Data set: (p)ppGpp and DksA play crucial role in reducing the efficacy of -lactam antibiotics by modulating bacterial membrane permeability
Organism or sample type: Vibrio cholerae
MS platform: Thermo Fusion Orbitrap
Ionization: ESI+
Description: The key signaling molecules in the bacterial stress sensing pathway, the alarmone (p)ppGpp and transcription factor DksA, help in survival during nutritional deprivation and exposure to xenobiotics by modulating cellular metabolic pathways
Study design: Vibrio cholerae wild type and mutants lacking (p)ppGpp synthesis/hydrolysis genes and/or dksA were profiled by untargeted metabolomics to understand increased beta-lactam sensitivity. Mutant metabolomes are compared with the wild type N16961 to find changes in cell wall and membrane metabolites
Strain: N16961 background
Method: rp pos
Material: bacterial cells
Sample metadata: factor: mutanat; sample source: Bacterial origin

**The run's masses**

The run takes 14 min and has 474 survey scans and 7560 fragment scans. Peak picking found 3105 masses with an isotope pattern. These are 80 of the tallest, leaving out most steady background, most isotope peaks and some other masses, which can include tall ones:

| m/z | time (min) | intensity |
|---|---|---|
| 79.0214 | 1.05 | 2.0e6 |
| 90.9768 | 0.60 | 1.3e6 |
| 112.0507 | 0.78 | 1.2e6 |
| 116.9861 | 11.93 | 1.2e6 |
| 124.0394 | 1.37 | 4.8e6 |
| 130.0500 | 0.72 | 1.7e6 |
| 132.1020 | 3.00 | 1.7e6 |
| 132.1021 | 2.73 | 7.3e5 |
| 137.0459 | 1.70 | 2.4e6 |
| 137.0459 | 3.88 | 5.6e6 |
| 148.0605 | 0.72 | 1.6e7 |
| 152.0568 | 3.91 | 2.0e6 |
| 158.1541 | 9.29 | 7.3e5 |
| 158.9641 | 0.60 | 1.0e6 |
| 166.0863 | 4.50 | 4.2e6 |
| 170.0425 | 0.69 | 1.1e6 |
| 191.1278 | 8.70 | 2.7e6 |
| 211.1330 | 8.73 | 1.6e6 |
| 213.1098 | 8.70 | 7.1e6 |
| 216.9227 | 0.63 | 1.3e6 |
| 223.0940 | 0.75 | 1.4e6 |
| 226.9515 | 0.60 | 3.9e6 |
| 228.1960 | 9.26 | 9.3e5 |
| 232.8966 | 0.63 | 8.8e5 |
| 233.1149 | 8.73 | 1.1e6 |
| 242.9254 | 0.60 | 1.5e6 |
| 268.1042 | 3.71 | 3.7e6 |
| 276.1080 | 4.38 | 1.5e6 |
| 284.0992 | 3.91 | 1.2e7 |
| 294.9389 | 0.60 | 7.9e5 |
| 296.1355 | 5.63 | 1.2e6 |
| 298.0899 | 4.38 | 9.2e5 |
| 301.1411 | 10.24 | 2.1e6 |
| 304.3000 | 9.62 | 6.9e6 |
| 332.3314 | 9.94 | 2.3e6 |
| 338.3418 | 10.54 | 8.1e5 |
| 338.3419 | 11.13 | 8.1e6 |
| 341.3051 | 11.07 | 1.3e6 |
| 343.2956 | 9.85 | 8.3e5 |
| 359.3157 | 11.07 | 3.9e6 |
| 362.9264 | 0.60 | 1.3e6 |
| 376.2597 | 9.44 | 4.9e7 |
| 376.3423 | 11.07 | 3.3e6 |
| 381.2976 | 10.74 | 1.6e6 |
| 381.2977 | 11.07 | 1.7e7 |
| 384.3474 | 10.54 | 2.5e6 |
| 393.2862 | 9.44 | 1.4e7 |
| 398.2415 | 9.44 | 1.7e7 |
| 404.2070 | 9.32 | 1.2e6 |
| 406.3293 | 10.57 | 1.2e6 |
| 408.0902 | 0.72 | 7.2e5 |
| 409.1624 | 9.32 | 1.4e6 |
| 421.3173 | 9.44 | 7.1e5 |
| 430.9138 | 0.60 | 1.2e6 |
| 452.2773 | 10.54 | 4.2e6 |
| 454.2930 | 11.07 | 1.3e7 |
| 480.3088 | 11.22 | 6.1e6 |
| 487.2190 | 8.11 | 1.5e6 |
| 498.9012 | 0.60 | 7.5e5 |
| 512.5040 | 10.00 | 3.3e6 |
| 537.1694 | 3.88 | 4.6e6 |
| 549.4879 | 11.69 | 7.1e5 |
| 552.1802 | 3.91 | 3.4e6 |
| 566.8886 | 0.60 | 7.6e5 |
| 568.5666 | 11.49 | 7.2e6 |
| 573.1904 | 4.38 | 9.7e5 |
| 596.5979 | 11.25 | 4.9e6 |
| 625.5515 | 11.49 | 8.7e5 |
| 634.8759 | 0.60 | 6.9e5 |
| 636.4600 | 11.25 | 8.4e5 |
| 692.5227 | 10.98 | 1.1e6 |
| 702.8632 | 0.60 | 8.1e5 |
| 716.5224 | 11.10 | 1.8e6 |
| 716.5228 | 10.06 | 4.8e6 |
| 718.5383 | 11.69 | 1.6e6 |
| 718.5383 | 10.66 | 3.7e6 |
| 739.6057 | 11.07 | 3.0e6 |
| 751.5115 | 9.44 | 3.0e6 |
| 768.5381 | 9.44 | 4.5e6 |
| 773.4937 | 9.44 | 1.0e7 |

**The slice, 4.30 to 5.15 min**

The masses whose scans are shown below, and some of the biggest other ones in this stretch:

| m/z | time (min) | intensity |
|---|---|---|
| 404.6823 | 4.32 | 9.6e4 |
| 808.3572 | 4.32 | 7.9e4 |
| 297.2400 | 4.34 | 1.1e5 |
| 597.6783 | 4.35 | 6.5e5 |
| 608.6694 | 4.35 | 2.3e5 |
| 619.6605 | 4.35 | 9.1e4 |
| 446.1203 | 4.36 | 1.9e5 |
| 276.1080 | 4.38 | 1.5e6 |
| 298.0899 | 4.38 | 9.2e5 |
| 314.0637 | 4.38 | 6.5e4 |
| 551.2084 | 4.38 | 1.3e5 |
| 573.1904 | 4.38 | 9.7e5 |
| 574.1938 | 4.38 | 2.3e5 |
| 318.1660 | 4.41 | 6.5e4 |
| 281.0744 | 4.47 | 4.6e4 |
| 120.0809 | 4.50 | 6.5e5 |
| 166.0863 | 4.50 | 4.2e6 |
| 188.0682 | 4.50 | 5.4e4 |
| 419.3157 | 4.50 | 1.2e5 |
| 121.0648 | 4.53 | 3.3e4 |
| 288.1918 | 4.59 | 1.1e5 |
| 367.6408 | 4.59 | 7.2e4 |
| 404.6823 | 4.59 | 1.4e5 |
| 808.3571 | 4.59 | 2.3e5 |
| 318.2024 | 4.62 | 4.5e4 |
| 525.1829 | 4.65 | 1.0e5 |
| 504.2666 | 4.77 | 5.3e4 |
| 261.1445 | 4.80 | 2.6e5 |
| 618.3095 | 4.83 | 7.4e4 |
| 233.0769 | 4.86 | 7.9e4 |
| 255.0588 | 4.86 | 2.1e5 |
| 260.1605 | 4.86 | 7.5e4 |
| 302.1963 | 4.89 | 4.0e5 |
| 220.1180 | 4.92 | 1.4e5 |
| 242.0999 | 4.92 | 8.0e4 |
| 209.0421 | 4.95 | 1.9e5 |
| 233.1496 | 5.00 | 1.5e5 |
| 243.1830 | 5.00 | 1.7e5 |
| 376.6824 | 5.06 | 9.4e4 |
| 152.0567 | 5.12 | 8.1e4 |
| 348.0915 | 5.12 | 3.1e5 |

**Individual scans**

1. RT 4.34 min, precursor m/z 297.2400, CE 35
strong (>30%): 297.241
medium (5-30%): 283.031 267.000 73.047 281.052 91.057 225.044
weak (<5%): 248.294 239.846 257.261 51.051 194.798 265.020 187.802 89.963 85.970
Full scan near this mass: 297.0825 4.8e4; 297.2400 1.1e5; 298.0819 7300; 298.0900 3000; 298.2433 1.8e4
Composition C16H34NaO3+; not identified further. Another ion of the same compound would help confirm this.

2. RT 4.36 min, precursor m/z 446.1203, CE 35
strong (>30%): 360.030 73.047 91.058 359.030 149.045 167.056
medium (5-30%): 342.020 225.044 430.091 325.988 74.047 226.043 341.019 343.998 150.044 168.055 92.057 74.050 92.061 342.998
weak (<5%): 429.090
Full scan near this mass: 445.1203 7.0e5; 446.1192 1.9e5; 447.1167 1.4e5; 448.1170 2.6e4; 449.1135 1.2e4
Reads as siloxane background ion.

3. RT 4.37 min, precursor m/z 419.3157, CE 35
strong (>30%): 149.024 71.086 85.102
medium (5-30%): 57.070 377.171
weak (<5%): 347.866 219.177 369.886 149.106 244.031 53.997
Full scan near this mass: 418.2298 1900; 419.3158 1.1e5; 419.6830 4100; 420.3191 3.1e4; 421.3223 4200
Formula candidates: C26H43O4+ 0.86. The first would be C26H42O4 as [M+H]+. If C26H43O4+: peaks explained: 149.024 C8H5O3+, 85.102 C6H13+, 71.086 C5H11+, 57.070 C4H9+. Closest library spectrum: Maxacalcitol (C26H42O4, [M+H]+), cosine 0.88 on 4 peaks; too weak to name it.

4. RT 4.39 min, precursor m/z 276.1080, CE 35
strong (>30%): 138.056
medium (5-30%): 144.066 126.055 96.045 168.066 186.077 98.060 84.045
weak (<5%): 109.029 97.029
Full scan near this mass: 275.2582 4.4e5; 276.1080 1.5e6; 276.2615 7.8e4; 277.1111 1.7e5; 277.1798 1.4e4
Composition C11H18NO7+; not identified further. Class: Organooxygen compounds.
Peak formulas, by exact mass: 186.077: C8H12NO4+ loss of C3H6O3; 168.066: C8H10NO3+; 144.066: C6H10NO3+; 138.056: C7H8NO2+; 126.055: C6H8NO2+; 109.029: C6H5O2+; 98.060: C5H8NO+; 97.029: C5H5O2+; 96.045: C5H6NO+; 84.045: C4H6NO+

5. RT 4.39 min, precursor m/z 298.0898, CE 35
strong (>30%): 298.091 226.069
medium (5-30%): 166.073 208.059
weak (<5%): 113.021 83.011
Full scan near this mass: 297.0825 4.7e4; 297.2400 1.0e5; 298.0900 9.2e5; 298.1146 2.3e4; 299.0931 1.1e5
Elutes with scan 4, and the two masses fit one molecule, C11H17NO7, as [M+H]+ there and [M+Na]+ here. The ion is then C11H17NNaO7+.
Candidates for C11H17NO7 [M+Na]+, with the chance of each: CC(O)=NC1C2OCC(O2)C(O)C1OC(C)C(=O)O 0.45; CC(=O)NC1C2COC(O2)C(O)C1OC(C)C(=O)O 0.09; not listed 0.46
Peak formulas, by exact mass: 298.091: C11H17NNaO7+ precursor; 226.069: C8H13NNaO5+ loss of C3H4O2; 208.059: C8H11NNaO4+ loss of C3H6O3; 113.021: C3H6NaO3+; 83.011: C2H4NaO2+

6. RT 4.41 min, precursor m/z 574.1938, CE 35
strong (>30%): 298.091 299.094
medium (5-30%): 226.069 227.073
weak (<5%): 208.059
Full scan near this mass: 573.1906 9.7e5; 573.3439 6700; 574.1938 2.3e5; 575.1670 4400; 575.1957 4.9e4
Formula candidates: C23H37NNaO12S+ 0.09.

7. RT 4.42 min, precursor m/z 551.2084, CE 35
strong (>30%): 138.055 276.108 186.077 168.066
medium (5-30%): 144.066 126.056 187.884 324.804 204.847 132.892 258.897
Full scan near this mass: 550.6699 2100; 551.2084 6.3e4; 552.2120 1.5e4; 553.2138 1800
Appears at about the same time as scan 5, and together they fit one molecule, C11H17NO7, as [M+Na]+ there and [2M+H]+ here. So this ion is probably C22H35N2O14+.
Peak formulas, by exact mass: 276.108: C11H18NO7+; 186.077: C8H12NO4+; 168.066: C8H10NO3+; 144.066: C6H10NO3+; 138.055: C7H8NO2+; 126.056: C6H8NO2+

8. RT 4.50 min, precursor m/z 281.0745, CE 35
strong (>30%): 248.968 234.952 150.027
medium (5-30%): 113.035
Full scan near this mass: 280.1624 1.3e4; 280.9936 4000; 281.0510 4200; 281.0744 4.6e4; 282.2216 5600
Composition C10H14N2NaO6+; not identified further. Another ion of the same compound would help confirm this. Much of the strong signal is not assigned to this ion.

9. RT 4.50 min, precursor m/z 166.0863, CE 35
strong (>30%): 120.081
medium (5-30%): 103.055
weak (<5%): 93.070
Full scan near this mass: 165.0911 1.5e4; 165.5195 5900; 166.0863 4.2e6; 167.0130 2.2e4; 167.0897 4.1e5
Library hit: Phenylalanine; C9H11NO2; [M+H]+; NC(Cc1ccccc1)C(=O)O. Class: Organic acids and derivatives / Carboxylic acids and derivatives.
Peak formulas, by exact mass: 120.081: C8H10N+ loss of CH2O2; 103.055: C8H7+ loss of CH5NO2; 93.070: C7H9+ loss of C2H3NO2

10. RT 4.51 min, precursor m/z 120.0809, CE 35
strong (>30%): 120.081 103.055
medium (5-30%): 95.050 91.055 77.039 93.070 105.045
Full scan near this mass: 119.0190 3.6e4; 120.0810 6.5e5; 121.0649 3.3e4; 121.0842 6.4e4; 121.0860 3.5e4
Elutes with scan 9, which has this ion among its fragments, so it may be a piece formed before the scan. Going by this scan only: Composition C8H10N+; not identified further. May be an in-source fragment.
Peak formulas, by exact mass: 120.081: C8H10N+ precursor; 103.055: C8H7+ loss of NH3; 93.070: C7H9+ loss of HCN; 91.055: C7H7+ loss of CH3N; 77.039: C6H5+ loss of C2H5N

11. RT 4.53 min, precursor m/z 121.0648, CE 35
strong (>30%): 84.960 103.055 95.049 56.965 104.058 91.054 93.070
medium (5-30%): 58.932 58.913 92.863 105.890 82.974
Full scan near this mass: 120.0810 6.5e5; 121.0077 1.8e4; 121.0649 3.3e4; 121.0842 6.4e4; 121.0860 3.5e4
Composition C8H9O+; not identified further. The spectrum may be mixed.

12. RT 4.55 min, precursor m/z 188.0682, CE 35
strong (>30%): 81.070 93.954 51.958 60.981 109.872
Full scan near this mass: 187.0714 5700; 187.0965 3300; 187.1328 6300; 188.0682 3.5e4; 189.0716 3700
Appears at about the same time as scan 9, and together they fit one molecule, C9H11NO2, as [M+H]+ there and [M+Na]+ here. So this ion is probably C9H11NNaO2+.

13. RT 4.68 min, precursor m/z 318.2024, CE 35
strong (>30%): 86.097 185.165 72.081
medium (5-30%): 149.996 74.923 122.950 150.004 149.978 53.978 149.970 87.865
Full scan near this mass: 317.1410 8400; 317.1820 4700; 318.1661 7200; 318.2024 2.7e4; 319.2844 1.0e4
Ion formula probably C14H28N3O5+.
Candidates for C14H27N3O5 [M+H]+, with the chance of each: Leu-Val-Ser, CC(C)CC(N)C(=O)NC(C(=O)NC(CO)C(=O)O)C(C)C 0.13; Val-Ile-Ser, CCC(C)C(NC(=O)C(N)C(C)C)C(=O)NC(CO)C(=O)O 0.10; Val-Leu-Ser, CC(C)CC(NC(=O)C(N)C(C)C)C(=O)NC(CO)C(=O)O 0.09; Ile-Val-Ser, CCC(C)C(N)C(=O)NC(C(=O)NC(CO)C(=O)O)C(C)C 0.03; not listed 0.65
Peak formulas, by exact mass: 185.165: C10H21N2O+; 86.097: C5H12N+; 72.081: C4H10N+

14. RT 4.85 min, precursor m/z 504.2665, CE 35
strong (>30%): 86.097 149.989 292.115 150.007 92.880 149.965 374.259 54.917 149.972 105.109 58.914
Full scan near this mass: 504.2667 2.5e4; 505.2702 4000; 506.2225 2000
Composition C21H38N5O9+; not identified further. A better scan would help confirm this.

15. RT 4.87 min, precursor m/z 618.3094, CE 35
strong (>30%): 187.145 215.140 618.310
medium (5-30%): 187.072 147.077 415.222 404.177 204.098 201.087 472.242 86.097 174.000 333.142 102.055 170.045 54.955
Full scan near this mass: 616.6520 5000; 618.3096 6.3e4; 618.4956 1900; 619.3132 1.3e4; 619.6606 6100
Small ions: 147.077 C5H11N2O3+, 102.055 C4H8NO2+, 86.097 C5H12N+. Possible markers: 86.097 (leucine or isoleucine immonium). Formula candidates: C25H44N7O11+ 0.09.

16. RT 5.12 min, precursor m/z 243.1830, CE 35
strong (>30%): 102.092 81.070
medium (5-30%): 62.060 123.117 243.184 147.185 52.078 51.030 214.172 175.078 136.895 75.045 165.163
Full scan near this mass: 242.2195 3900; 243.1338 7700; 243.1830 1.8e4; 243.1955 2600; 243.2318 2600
Small ions: 102.092 C5H12NO+, 81.070 C6H9+, 62.060 C2H8NO+.

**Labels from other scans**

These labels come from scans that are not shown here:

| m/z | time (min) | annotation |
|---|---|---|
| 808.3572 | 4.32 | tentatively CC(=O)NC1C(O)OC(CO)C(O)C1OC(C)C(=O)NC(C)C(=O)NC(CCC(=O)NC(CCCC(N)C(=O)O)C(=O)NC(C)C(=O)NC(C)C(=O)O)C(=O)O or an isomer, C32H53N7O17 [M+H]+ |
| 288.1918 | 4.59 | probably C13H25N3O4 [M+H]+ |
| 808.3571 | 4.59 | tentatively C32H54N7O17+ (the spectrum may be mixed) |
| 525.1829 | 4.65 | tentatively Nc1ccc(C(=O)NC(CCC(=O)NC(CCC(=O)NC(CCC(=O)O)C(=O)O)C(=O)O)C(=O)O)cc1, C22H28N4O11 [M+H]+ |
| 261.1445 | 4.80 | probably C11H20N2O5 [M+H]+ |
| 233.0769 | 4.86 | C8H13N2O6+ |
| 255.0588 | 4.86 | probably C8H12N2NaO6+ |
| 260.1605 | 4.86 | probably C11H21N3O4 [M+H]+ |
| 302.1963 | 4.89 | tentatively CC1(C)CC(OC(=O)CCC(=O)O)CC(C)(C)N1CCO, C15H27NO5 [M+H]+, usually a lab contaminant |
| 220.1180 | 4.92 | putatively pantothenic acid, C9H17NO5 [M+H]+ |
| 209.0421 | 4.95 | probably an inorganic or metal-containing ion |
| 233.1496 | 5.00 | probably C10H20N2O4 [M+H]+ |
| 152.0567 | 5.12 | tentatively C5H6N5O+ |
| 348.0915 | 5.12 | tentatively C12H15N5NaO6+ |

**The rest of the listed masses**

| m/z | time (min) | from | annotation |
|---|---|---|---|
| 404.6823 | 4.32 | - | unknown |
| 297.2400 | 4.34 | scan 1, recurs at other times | probably C16H34NaO3+ (perhaps background, or a peak's tail) |
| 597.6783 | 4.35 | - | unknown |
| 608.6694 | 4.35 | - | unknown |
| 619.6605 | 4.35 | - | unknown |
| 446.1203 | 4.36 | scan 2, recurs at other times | probably a siloxane background ion (perhaps background, or a peak's tail) |
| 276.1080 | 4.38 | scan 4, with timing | probably [M+H]+ of the molecule that gives 298.0899 (C11H17NO7) |
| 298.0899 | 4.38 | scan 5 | probably C11H17NO7 [M+Na]+ |
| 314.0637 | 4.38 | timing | probably [M+K]+ of the molecule that gives 298.0899 (C11H17NO7) |
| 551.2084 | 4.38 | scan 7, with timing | probably [2M+H]+ of the molecule that gives 298.0899 (C11H17NO7) |
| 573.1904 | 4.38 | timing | probably [2M+Na]+ of the molecule that gives 298.0899 (C11H17NO7) |
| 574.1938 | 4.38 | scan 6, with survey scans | probably an isotope peak of 573.1904 |
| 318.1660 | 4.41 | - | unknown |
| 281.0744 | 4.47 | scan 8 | probably C10H14N2NaO6+ (the spectrum may be mixed) |
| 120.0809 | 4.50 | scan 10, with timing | C8H10N+, probably an in-source fragment of the molecule that gives 166.0863 (putatively Phenylalanine) |
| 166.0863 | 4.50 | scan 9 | putatively Phenylalanine, C9H11NO2 [M+H]+ |
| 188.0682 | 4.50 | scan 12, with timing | probably [M+Na]+ of the molecule that gives 166.0863 (putatively Phenylalanine) |
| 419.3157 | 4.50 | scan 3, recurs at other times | unknown (perhaps background, or a peak's tail) |
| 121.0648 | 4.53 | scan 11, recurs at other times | probably C8H9O+ (the spectrum may be mixed) (perhaps background, or a peak's tail) |
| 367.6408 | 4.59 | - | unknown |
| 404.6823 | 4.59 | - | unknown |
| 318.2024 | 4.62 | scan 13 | tentatively C14H28N3O5+ |
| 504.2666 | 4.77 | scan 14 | probably C21H38N5O9+ |
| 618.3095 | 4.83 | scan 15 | unknown |
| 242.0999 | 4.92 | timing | probably [M+Na]+ of the molecule that gives 220.1180 (putatively pantothenic acid) |
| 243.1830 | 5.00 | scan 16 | unknown |
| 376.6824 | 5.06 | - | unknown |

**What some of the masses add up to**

- At 4.38 min, 5 masses probably come from one molecule, C11H17NO7: 298.0899 [M+Na]+, 276.1080 [M+H]+, 314.0637 [M+K]+, 551.2084 [2M+H]+ and 573.1904 [2M+Na]+.
- At 4.50 min, 3 masses probably come from one molecule, putatively Phenylalanine (C9H11NO2): 166.0863 [M+H]+, 188.0682 [M+Na]+ and 120.0809 fragment.
- At 4.92 min, 2 masses probably come from one molecule, putatively pantothenic acid (C9H17NO5): 220.1180 [M+H]+ and 242.0999 [M+Na]+.